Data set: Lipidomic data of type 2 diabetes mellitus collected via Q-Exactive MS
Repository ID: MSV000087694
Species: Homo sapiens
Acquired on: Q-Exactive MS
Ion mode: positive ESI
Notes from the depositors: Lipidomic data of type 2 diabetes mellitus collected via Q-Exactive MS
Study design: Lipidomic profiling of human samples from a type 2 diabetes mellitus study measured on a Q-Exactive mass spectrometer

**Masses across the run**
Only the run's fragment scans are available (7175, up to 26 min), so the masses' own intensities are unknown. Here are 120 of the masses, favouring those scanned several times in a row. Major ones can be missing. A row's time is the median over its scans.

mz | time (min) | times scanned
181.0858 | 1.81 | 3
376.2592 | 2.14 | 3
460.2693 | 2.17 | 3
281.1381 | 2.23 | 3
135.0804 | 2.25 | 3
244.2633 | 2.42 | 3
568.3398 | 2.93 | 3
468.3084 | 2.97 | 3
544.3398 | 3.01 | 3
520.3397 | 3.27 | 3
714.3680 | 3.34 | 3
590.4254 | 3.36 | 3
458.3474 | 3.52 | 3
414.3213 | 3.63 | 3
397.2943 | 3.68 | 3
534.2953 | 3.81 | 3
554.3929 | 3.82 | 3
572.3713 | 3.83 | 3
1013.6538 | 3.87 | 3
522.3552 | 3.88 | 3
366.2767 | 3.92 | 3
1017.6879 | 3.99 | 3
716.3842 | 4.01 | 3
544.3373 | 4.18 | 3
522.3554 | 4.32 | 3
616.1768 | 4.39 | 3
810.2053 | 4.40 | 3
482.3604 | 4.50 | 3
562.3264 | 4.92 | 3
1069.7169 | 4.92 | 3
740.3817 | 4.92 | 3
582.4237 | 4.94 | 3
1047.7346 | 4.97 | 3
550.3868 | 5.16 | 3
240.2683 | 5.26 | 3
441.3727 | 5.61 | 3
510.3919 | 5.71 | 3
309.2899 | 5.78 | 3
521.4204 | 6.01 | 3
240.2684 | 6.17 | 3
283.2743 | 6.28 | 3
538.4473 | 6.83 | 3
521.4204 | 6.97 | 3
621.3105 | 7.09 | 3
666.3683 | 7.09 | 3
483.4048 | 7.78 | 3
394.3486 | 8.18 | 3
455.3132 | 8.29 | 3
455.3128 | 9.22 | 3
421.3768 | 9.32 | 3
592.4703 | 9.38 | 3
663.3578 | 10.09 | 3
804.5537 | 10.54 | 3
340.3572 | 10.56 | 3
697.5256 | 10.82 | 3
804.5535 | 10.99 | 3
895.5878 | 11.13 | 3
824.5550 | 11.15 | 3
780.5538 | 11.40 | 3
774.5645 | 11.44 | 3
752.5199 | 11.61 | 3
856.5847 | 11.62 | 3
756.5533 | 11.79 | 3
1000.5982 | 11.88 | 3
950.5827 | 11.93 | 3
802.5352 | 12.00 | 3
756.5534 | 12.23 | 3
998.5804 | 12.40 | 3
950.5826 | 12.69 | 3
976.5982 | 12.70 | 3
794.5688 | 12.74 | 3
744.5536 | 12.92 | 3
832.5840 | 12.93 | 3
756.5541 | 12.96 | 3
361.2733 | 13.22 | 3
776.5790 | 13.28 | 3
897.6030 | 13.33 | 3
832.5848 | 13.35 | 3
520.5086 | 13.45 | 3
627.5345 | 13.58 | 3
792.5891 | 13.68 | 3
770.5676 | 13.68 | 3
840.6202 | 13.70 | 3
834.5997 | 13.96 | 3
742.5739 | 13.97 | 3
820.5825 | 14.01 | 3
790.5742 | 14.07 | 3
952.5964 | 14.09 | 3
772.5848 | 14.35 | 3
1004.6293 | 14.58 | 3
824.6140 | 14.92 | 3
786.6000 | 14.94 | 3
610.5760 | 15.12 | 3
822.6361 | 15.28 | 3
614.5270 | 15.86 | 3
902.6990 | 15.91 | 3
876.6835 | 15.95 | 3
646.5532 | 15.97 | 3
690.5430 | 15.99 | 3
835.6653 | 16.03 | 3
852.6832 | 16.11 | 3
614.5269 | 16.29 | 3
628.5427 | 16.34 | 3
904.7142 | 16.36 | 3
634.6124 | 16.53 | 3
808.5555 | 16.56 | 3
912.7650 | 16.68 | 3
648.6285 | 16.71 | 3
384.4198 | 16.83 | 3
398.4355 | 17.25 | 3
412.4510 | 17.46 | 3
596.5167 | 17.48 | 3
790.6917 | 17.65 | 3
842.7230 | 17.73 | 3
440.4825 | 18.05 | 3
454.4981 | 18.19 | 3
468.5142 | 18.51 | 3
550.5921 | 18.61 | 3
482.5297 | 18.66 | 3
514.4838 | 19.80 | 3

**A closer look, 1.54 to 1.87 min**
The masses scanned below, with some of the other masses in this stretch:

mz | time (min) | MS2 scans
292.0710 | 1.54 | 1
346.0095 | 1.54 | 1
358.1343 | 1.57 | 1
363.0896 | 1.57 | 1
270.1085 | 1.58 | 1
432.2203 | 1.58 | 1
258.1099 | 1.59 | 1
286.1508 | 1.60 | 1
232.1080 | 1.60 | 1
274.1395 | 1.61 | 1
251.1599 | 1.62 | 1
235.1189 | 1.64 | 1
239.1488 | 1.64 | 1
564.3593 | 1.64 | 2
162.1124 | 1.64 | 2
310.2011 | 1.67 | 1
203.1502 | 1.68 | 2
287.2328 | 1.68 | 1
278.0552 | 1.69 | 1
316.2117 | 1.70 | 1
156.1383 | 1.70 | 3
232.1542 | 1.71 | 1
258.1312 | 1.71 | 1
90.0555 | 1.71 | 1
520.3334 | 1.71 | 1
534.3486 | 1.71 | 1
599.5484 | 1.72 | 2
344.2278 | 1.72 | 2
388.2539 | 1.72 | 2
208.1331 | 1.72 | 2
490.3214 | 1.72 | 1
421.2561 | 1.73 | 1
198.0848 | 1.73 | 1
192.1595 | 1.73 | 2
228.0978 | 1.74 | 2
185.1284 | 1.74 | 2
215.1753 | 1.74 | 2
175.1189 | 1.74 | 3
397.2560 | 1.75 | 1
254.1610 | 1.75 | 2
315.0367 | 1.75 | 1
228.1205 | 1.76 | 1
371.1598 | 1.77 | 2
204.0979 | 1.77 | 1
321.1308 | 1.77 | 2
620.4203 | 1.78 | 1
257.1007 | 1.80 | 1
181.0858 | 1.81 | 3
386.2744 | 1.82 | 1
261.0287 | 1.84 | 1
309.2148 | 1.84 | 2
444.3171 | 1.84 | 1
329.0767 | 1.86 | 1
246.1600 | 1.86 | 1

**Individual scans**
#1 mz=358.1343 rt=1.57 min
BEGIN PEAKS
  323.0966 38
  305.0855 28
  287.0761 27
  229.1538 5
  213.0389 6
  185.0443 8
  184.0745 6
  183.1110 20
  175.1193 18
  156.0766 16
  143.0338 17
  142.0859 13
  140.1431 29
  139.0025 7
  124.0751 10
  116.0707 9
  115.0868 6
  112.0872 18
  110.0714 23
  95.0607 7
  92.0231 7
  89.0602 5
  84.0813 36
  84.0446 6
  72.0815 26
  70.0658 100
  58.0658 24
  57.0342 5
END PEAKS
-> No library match. No confident formula. By mass alone: 116.0707 C5H10NO2+, 115.0868 C5H11N2O+, 112.0872 C5H10N3+, 110.0714 C5H8N3+, 95.0607 C5H7N2+, 89.0602 C4H9O2+, 84.0813 C5H10N+, 84.0446 C4H6NO+, 72.0815 C4H10N+, 70.0658 C4H8N+, 58.0658 C3H8N+.

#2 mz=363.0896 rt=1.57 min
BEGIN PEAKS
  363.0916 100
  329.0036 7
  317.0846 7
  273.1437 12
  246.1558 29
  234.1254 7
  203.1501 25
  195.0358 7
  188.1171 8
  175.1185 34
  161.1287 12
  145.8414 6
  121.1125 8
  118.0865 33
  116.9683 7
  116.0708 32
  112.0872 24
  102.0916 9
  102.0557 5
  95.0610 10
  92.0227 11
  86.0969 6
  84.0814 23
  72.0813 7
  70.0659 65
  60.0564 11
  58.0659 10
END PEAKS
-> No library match. No confident formula. Precursor loses CH2O2 to 317.0846. By mass alone: 161.1287 C7H17N2O2+, 118.0865 C5H12NO2+, 116.0708 C5H10NO2+, 112.0872 C5H10N3+, 102.0916 C5H12NO+, 102.0557 C4H8NO2+, 95.0610 C5H7N2+, 86.0969 C5H12N+, 84.0814 C5H10N+, 72.0813 C4H10N+, 70.0659 C4H8N+.

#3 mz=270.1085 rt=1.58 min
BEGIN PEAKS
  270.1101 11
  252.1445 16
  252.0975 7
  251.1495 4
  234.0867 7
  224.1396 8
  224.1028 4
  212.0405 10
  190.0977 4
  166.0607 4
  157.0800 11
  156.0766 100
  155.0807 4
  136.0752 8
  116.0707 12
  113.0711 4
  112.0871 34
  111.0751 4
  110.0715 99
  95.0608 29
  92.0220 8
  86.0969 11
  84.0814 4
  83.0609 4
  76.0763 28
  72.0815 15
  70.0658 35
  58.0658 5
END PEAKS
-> C11H16N3O5+; most likely C11H15N3O5 as [M+H]+. No structure assigned. Likely class: Carboxylic acids and derivatives.
Structure candidates for C11H15N3O5 [M+H]+, most likely first:
- O=C(O)CCCC(=O)NC(Cc1cnc[nH]1)C(=O)O, p=0.39
- COC(=O)CCC(=O)NC(Cc1cnc[nH]1)C(=O)O, p=0.06
- O=C(CO)CCC(=O)NC(Cc1cnc[nH]1)C(=O)O (in silico), p=0.03
- something else, p=0.52
Fragment ions:
- 58.0658 C3H8N+
- 70.0658 C4H8N+
- 72.0815 C4H10N+ (loss of C7H6N2O5)
- 76.0763 C3H10NO+ (loss of C8H6N2O4)
- 83.0609 C4H7N2+ (loss of C7H9NO5)
- 84.0814 C5H10N+ (loss of C6H6N2O5)
- 86.0969 C5H12N+ (loss of C6H4N2O5)
- 95.0608 C5H7N2+ (loss of C6H9NO5)
- 110.0715 C5H8N3+ (loss of C6H8O5)
- 112.0871 C5H10N3+ (loss of C6H6O5)
- 116.0707 C5H10NO2+ (loss of C6H6N2O3)
- 136.0752 C8H10NO+ (loss of C3H6N2O4)
- 156.0766 C6H10N3O2+ (loss of C5H6O3)
- 190.0977 C10H12N3O+ (loss of CH4O4)
- 270.1101 precursor

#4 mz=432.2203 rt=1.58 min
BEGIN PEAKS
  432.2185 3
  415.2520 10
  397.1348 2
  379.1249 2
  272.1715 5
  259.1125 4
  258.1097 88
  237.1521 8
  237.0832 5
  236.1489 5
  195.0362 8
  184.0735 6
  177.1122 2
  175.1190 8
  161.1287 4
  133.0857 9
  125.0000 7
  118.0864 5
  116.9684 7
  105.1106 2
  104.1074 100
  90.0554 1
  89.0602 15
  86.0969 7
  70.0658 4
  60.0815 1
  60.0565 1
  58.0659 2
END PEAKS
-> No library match. No confident formula. By mass alone: 104.1074 C5H14NO+, 89.0602 C4H9O2+, 86.0969 C5H12N+.

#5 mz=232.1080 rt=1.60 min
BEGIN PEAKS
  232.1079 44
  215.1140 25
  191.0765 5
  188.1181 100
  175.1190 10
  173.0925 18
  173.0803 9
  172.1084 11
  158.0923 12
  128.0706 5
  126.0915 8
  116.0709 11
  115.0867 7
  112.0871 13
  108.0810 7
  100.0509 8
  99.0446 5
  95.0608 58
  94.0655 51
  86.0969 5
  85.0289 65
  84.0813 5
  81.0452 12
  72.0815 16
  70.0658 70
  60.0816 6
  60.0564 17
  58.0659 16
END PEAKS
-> C12H14N3O2+; most likely C12H13N3O2 as [M+H]+. No structure assigned.
Fragment ions:
- 58.0659 C3H8N+ (loss of C9H6N2O2)
- 70.0658 C4H8N+ (loss of C8H6N2O2)
- 72.0815 C4H10N+ (loss of C8H4N2O2)
- 81.0452 C4H5N2+ (loss of C8H9NO2)
- 84.0813 C5H10N+ (loss of C7H4N2O2)
- 85.0289 C4H5O2+ (loss of C8H9N3)
- 94.0655 C6H8N+ (loss of C6H6N2O2)
- 95.0608 C5H7N2+ (loss of C7H7NO2)
- 99.0446 C5H7O2+ (loss of C7H7N3)
- 100.0509 C3H6N3O+ (loss of C9H8O)
- 108.0810 C7H10N+ (loss of C5H4N2O2)
- 112.0871 C5H10N3+ (loss of C7H4O2)
- 116.0709 C5H10NO2+ (loss of C7H4N2)
- 128.0706 C6H10NO2+ (loss of C6H4N2)
- 188.1181 C11H14N3+ (loss of CO2)
- 232.1079 precursor

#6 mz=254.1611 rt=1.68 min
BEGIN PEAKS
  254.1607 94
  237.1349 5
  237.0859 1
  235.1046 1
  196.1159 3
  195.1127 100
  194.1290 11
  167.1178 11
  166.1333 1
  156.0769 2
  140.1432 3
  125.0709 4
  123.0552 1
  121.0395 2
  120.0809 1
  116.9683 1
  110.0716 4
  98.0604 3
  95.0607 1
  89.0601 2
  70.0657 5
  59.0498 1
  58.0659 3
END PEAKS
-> The ion is C11H20N5O2+.
Fragment ions:
- 70.0657 C4H8N+ (loss of C7H12N4O2)
- 110.0716 C5H8N3+ (loss of C6H12N2O2)
- 125.0709 C6H9N2O+ (loss of C5H11N3O)
- 167.1178 C9H15N2O+ (loss of C2H5N3O)
- 194.1290 C10H16N3O+ (loss of CH4N2O)
- 195.1127 C10H15N2O2+ (loss of CH5N3)
- 237.1349 C11H17N4O2+ (loss of NH3)
- 254.1607 precursor

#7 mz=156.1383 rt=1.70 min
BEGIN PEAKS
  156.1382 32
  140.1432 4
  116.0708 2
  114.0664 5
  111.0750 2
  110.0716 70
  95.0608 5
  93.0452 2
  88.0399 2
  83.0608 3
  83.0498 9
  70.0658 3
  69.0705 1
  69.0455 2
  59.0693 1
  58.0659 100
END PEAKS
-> The ion is C9H18NO+. May be an in-source fragment.
Fragment ions:
- 58.0659 C3H8N+ (loss of C6H10O)
- 83.0498 C5H7O+ (loss of C4H11N)
- 156.1382 precursor

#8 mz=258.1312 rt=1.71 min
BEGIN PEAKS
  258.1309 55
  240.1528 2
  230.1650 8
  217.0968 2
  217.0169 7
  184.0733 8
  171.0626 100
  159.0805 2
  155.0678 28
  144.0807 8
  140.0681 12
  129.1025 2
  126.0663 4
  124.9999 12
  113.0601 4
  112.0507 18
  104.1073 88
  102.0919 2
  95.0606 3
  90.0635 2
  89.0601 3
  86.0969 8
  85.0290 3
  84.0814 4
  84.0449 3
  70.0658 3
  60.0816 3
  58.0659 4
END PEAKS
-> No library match. No confident formula. By mass alone: 144.0807 C10H10N+, 112.0507 C4H6N3O+, 104.1073 C5H14NO+, 86.0969 C5H12N+.

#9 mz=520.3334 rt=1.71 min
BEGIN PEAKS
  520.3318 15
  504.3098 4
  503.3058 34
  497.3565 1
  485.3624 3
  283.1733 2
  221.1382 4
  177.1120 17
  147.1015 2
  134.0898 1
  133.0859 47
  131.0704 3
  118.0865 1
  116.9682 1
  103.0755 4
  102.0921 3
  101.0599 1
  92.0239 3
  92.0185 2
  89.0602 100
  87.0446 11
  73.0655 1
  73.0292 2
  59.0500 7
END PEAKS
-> undecaethylene glycol, OCCOCCOCCOCCOCCOCCOCCOCCOCCOCCOCCO or a close isomer (C22H46O12, [M+NH4]+).
Structure candidates for C22H46O12 [M+NH4]+, most likely first:
- undecaethylene glycol, OCCOCCOCCOCCOCCOCCOCCOCCOCCOCCOCCO, p=0.47
- something else, p=0.53
Fragment ions:
- 59.0500 C3H7O+
- 87.0446 C4H7O2+
- 89.0602 C4H9O2+
- 103.0755 C5H11O2+
- 133.0859 C6H13O3+
- 177.1120 C8H17O4+
- 520.3318 precursor

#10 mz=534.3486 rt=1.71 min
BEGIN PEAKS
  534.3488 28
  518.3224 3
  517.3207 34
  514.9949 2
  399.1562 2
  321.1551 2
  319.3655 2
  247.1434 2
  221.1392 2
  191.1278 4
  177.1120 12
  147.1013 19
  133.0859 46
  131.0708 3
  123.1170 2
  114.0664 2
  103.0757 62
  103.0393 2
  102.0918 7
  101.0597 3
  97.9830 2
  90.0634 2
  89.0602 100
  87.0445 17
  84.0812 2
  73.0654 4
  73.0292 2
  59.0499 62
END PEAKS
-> Likely COCCOCCOCCOCCOCCOCCOCCOCCOCCOCCOCCO (C23H48O12, [M+NH4]+).
Structure candidates for C23H48O12 [M+NH4]+, most likely first:
- COCCOCCOCCOCCOCCOCCOCCOCCOCCOCCOCCO, p=0.71
- something else, p=0.29
Fragment ions:
- 59.0499 C3H7O+
- 73.0654 C4H9O+
- 87.0445 C4H7O2+
- 89.0602 C4H9O2+
- 103.0757 C5H11O2+
- 133.0859 C6H13O3+
- 147.1013 C7H15O3+
- 177.1120 C8H17O4+
- 534.3488 precursor

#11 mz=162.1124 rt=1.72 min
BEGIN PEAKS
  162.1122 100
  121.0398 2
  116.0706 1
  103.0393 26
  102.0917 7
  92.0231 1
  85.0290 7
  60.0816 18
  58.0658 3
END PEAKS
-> The ion is C7H16NO3+.
Fragment ions:
- 58.0658 C3H8N+ (loss of C4H8O3)
- 60.0816 C3H10N+ (loss of C4H6O3)
- 85.0290 C4H5O2+
- 102.0917 C5H12NO+ (loss of C2H4O2)
- 103.0393 C4H7O3+ (loss of C3H9N)
- 162.1122 precursor

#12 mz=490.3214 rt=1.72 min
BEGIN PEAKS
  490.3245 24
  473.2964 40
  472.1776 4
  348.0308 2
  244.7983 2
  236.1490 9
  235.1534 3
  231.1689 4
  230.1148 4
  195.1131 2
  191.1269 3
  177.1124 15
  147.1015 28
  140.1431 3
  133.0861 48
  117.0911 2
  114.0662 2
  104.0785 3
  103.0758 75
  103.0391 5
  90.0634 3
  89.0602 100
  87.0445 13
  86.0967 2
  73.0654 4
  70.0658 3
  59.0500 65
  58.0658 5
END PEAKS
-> Likely COCCOCCOCCOCCOCCOCCOCCOCCOCCOCCO (C21H44O11, [M+NH4]+).
Structure candidates for C21H44O11 [M+NH4]+, most likely first:
- COCCOCCOCCOCCOCCOCCOCCOCCOCCOCCO, p=0.72
- something else, p=0.28
Fragment ions:
- 59.0500 C3H7O+
- 87.0445 C4H7O2+
- 89.0602 C4H9O2+
- 103.0391 C4H7O3+
- 103.0758 C5H11O2+
- 133.0861 C6H13O3+
- 147.1015 C7H15O3+
- 177.1124 C8H17O4+
- 236.1490 C10H22NO5+
- 473.2964 C21H45O11+ (loss of NH3)
- 490.3245 precursor

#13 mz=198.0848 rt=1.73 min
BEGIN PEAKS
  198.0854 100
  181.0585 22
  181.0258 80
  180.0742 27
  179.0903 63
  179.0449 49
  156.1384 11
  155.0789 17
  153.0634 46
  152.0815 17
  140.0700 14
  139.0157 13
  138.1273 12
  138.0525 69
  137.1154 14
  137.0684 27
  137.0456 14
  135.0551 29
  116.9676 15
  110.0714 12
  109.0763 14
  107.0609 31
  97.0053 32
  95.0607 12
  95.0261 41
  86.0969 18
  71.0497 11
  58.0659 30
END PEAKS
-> The ion is C6H13N3NaO3+. This ion alone may not settle the call.

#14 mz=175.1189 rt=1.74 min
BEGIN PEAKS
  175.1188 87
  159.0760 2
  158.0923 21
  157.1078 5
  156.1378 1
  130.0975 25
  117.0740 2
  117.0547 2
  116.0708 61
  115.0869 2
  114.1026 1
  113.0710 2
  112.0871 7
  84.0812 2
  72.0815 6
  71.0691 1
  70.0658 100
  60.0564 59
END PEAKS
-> Neutral formula C6H14N4O2 ([M+H]+); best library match Arginine, SMILES NC(CCCNC(=N)N)C(=O)O.
Fragment ions:
- 70.0658 C4H8N+ (loss of C2H7N3O2)
- 72.0815 C4H10N+ (loss of C2H5N3O2)
- 112.0871 C5H10N3+ (loss of CH5NO2)
- 113.0710 C5H9N2O+ (loss of CH6N2O)
- 114.1026 C5H12N3+ (loss of CH3NO2)
- 115.0869 C5H11N2O+ (loss of CH4N2O)
- 116.0708 C5H10NO2+ (loss of CH5N3)
- 130.0975 C5H12N3O+ (loss of CH3NO)
- 158.0923 C6H12N3O2+ (loss of NH3)
- 175.1188 precursor

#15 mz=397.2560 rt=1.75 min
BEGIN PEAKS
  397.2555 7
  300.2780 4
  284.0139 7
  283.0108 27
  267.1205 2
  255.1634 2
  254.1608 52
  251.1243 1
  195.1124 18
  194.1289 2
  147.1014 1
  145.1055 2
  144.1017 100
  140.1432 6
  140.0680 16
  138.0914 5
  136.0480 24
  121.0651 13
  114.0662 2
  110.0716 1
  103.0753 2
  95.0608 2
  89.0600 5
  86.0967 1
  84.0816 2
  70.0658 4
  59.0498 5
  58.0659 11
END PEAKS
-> Ion formula probably C18H33N6O4+.
Fragment ions:
- 58.0659 C3H8N+
- 59.0498 C3H7O+
- 70.0658 C4H8N+
- 121.0651 C8H9O+
- 138.0914 C8H12NO+
- 140.1432 C9H18N+
- 144.1017 C7H14NO2+
- 397.2555 precursor

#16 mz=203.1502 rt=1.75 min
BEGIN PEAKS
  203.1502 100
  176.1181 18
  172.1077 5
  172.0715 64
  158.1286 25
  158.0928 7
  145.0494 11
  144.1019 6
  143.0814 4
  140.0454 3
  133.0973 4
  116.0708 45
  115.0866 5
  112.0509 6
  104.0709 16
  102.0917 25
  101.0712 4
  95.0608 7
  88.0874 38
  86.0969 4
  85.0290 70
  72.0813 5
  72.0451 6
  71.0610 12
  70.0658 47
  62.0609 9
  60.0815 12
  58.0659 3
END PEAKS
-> C8H19N4O2+; most likely C8H18N4O2 as [M+H]+. No structure assigned.
Structure candidates for C8H18N4O2 [M+H]+, most likely first:
- Symmetric dimethylarginine, CN=C(NC)NCCCC(N)C(=O)O, p=0.48
- something else, p=0.52
Fragment ions:
- 58.0659 C3H8N+ (loss of C5H11N3O2)
- 60.0815 C3H10N+ (loss of C5H9N3O2)
- 62.0609 C2H8NO+ (loss of C6H11N3O)
- 70.0658 C4H8N+ (loss of C4H11N3O2)
- 71.0610 C3H7N2+ (loss of C5H12N2O2)
- 72.0451 C3H6NO+ (loss of C5H13N3O)
- 72.0813 C4H10N+ (loss of C4H9N3O2)
- 85.0290 C4H5O2+ (loss of C4H14N4)
- 86.0969 C5H12N+ (loss of C3H7N3O2)
- 88.0874 C3H10N3+ (loss of C5H9NO2)
- 95.0608 C5H7N2+
- 101.0712 C4H9N2O+ (loss of C4H10N2O)
- 102.0917 C5H12NO+ (loss of C3H7N3O)
- 104.0709 C4H10NO2+ (loss of C4H9N3)
- 115.0866 C5H11N2O+ (loss of C3H8N2O)
- 116.0708 C5H10NO2+ (loss of C3H9N3)
- 133.0973 C5H13N2O2+ (loss of C3H6N2)
- 143.0814 C6H11N2O2+ (loss of C2H8N2)
- 144.1019 C7H14NO2+ (loss of CH5N3)
- 158.0928 C6H12N3O2+ (loss of C2H7N)
- 158.1286 C7H16N3O+ (loss of CH3NO)
- 172.1077 C7H14N3O2+ (loss of CH5N)
- 203.1502 precursor

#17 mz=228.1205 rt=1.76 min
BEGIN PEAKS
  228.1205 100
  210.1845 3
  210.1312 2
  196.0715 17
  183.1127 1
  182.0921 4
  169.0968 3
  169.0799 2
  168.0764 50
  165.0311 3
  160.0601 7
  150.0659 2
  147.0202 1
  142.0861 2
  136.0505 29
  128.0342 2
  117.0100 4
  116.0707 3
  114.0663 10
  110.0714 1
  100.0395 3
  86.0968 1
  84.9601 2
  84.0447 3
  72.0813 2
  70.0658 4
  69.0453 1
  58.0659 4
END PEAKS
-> Ion formula probably C9H19NNaO4+.
Fragment ions:
- 58.0659 C3H8N+ (loss of C6H11NaO4)
- 70.0658 C4H8N+ (loss of C5H11NaO4)
- 84.0447 C4H6NO+
- 100.0395 C4H6NO2+
- 228.1205 precursor

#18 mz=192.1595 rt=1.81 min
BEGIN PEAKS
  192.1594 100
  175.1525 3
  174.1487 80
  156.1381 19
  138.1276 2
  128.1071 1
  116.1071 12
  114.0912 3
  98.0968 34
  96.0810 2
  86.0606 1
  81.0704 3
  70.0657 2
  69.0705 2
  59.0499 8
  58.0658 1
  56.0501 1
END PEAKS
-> [M+H]+ of Triisopropanolamine (C9H21NO3); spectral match. CC(O)CN(CC(C)O)CC(C)O.
Fragment ions:
- 59.0499 C3H7O+ (loss of C6H15NO2)
- 81.0704 C6H9+
- 96.0810 C6H10N+
- 98.0968 C6H12N+
- 114.0912 C6H12NO+
- 116.1071 C6H14NO+ (loss of C3H8O2)
- 138.1276 C9H16N+ (loss of 3 H2O)
- 156.1381 C9H18NO+ (loss of 2 H2O)
- 174.1487 C9H20NO2+ (loss of H2O)
- 192.1594 precursor

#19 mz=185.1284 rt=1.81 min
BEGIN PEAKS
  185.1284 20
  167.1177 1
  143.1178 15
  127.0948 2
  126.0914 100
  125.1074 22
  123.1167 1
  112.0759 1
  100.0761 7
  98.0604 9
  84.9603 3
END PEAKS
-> The ion is C9H17N2O2+.
Fragment ions:
- 98.0604 C5H8NO+ (loss of C4H9NO)
- 100.0761 C5H10NO+ (loss of C4H7NO)
- 125.1074 C7H13N2+ (loss of C2H4O2)
- 126.0914 C7H12NO+ (loss of C2H5NO)
- 143.1178 C7H15N2O+ (loss of C2H2O)
- 185.1284 precursor

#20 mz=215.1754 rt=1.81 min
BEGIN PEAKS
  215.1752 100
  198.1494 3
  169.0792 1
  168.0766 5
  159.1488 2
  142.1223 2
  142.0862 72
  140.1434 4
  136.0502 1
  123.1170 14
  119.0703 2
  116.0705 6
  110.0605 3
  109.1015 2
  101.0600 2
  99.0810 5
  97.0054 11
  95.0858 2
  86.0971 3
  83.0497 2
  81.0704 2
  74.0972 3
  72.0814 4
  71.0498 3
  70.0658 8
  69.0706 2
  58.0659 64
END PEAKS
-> C11H23N2O2+; most likely C11H22N2O2 as [M+H]+. No structure assigned.
Structure candidates for C11H22N2O2 [M+H]+, most likely first:
- methyl N-(2,2,6,6-tetramethylpiperidin-4-yl)carbamate, COC(=O)NC1CC(C)(C)NC(C)(C)C1, p=0.21
- 2-hydroxy-N-(2,2,6,6-tetramethylpiperidin-4-yl)acetamide, CC1(C)CC(NC(=O)CO)CC(C)(C)N1, p=0.10
- 2-[(2,2,6,6-tetramethylpiperidin-4-yl)amino]acetic acid, CC1(C)CC(NCC(=O)O)CC(C)(C)N1, p=0.04
- something else, p=0.65
Fragment ions:
- 58.0659 C3H8N+ (loss of C8H15NO2)
- 70.0658 C4H8N+ (loss of C7H15NO2)
- 72.0814 C4H10N+ (loss of C7H13NO2)
- 86.0971 C5H12N+ (loss of C6H11NO2)
- 99.0810 C6H11O+ (loss of C5H12N2O)
- 116.0705 C5H10NO2+ (loss of C6H13N)
- 123.1170 C9H15+ (loss of C2H8N2O2)
- 140.1434 C9H18N+ (loss of C2H5NO2)
- 142.0862 C7H12NO2+ (loss of C4H11N)
- 215.1752 precursor

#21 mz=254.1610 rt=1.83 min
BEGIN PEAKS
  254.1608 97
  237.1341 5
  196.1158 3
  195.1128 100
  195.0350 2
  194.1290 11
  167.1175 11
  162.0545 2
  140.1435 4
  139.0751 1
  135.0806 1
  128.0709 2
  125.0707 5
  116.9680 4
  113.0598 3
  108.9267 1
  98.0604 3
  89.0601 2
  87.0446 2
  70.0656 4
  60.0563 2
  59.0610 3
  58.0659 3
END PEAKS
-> Tentatively Verpacamide A, NC(N)=NCCCC1NC(=O)C2CCCN2C1=O or a related isomer (C11H19N5O2, [M+H]+).
Fragment ions:
- 125.0707 C6H9N2O+ (loss of C5H11N3O)
- 167.1175 C9H15N2O+ (loss of C2H5N3O)
- 194.1290 C10H16N3O+ (loss of CH4N2O)
- 195.1128 C10H15N2O2+ (loss of CH5N3)
- 254.1608 precursor

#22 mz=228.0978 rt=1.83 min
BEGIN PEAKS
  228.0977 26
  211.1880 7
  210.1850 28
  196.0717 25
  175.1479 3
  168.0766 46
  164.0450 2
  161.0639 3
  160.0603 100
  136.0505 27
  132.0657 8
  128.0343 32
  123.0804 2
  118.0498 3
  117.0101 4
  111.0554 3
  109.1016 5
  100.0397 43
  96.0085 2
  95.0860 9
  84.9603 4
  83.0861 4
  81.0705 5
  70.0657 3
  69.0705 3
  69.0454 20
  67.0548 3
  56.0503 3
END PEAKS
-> C9H14N3O4+; most likely C9H13N3O4 as [M+H]+. No structure assigned. Likely class: Carboxylic acids and derivatives.
Fragment ions:
- 69.0454 C3H5N2+ (loss of C6H9NO4)
- 81.0705 C6H9+ (loss of C3H5N3O4)
- 95.0860 C7H11+ (loss of C2H3N3O4)
- 100.0397 C4H6NO2+ (loss of C5H8N2O2)
- 109.1016 C8H13+ (loss of CHN3O4)
- 128.0343 C5H6NO3+ (loss of C4H8N2O)
- 132.0657 C5H10NO3+ (loss of C4H4N2O)
- 136.0505 C6H6N3O+ (loss of C3H8O3)
- 160.0603 C6H10NO4+ (loss of C3H4N2)
- 168.0766 C7H10N3O2+ (loss of C2H4O2)
- 196.0717 C8H10N3O3+ (loss of CH4O)
- 228.0977 precursor

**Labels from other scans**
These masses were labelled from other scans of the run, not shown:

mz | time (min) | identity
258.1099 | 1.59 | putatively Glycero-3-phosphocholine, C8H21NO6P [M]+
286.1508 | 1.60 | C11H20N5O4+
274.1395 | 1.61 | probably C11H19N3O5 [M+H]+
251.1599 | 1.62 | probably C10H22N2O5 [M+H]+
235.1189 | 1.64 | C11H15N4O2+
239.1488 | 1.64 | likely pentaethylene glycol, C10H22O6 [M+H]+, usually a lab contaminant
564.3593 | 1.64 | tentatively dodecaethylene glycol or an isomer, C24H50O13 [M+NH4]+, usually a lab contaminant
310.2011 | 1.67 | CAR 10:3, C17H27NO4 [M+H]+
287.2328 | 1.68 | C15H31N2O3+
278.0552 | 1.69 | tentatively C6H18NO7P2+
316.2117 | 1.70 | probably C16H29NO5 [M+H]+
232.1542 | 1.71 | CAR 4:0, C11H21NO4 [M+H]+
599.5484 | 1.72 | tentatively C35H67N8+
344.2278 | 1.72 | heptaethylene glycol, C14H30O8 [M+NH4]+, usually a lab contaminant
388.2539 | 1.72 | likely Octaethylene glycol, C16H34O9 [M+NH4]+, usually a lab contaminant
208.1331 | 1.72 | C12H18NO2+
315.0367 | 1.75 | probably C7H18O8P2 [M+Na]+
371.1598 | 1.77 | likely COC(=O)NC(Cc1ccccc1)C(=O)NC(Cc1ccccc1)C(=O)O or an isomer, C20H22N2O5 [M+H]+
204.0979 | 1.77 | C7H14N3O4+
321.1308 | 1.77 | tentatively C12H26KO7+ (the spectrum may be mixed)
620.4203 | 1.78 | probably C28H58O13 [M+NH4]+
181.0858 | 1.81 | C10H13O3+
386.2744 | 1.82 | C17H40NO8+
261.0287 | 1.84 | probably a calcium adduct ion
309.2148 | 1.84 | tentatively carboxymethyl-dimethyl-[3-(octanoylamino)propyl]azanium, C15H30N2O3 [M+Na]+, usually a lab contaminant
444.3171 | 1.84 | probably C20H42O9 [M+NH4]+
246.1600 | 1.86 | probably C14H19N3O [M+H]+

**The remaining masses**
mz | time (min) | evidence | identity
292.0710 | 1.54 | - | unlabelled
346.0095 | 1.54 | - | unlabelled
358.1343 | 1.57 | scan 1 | unlabelled
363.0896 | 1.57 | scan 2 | unlabelled
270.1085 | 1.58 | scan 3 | probably C11H15N3O5 [M+H]+
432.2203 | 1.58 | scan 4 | unlabelled
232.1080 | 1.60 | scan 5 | probably C12H13N3O2 [M+H]+
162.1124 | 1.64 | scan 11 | C7H16NO3+
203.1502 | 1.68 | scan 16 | probably C8H18N4O2 [M+H]+
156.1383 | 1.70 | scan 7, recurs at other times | C9H18NO+ (perhaps background, or a peak's tail)
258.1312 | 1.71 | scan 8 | unlabelled
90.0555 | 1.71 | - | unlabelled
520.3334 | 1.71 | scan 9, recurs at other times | undecaethylene glycol or an isomer, C22H46O12 [M+NH4]+, usually a lab contaminant (perhaps background, or a peak's tail)
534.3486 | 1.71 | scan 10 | likely COCCOCCOCCOCCOCCOCCOCCOCCOCCOCCOCCO, C23H48O12 [M+NH4]+, usually a lab contaminant
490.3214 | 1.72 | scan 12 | likely COCCOCCOCCOCCOCCOCCOCCOCCOCCOCCO, C21H44O11 [M+NH4]+, usually a lab contaminant
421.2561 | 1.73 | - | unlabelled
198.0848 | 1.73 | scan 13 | probably C6H13N3NaO3+
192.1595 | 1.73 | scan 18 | putatively Triisopropanolamine, C9H21NO3 [M+H]+, usually a lab contaminant
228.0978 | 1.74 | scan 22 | probably C9H13N3O4 [M+H]+
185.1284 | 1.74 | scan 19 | C9H17N2O2+
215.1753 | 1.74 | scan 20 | probably C11H22N2O2 [M+H]+
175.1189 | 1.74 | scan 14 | putatively Arginine, C6H14N4O2 [M+H]+
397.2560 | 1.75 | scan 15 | tentatively C18H33N6O4+
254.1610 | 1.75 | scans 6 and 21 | tentatively Verpacamide A or an isomer, C11H19N5O2 [M+H]+
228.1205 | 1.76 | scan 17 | tentatively C9H19NNaO4+
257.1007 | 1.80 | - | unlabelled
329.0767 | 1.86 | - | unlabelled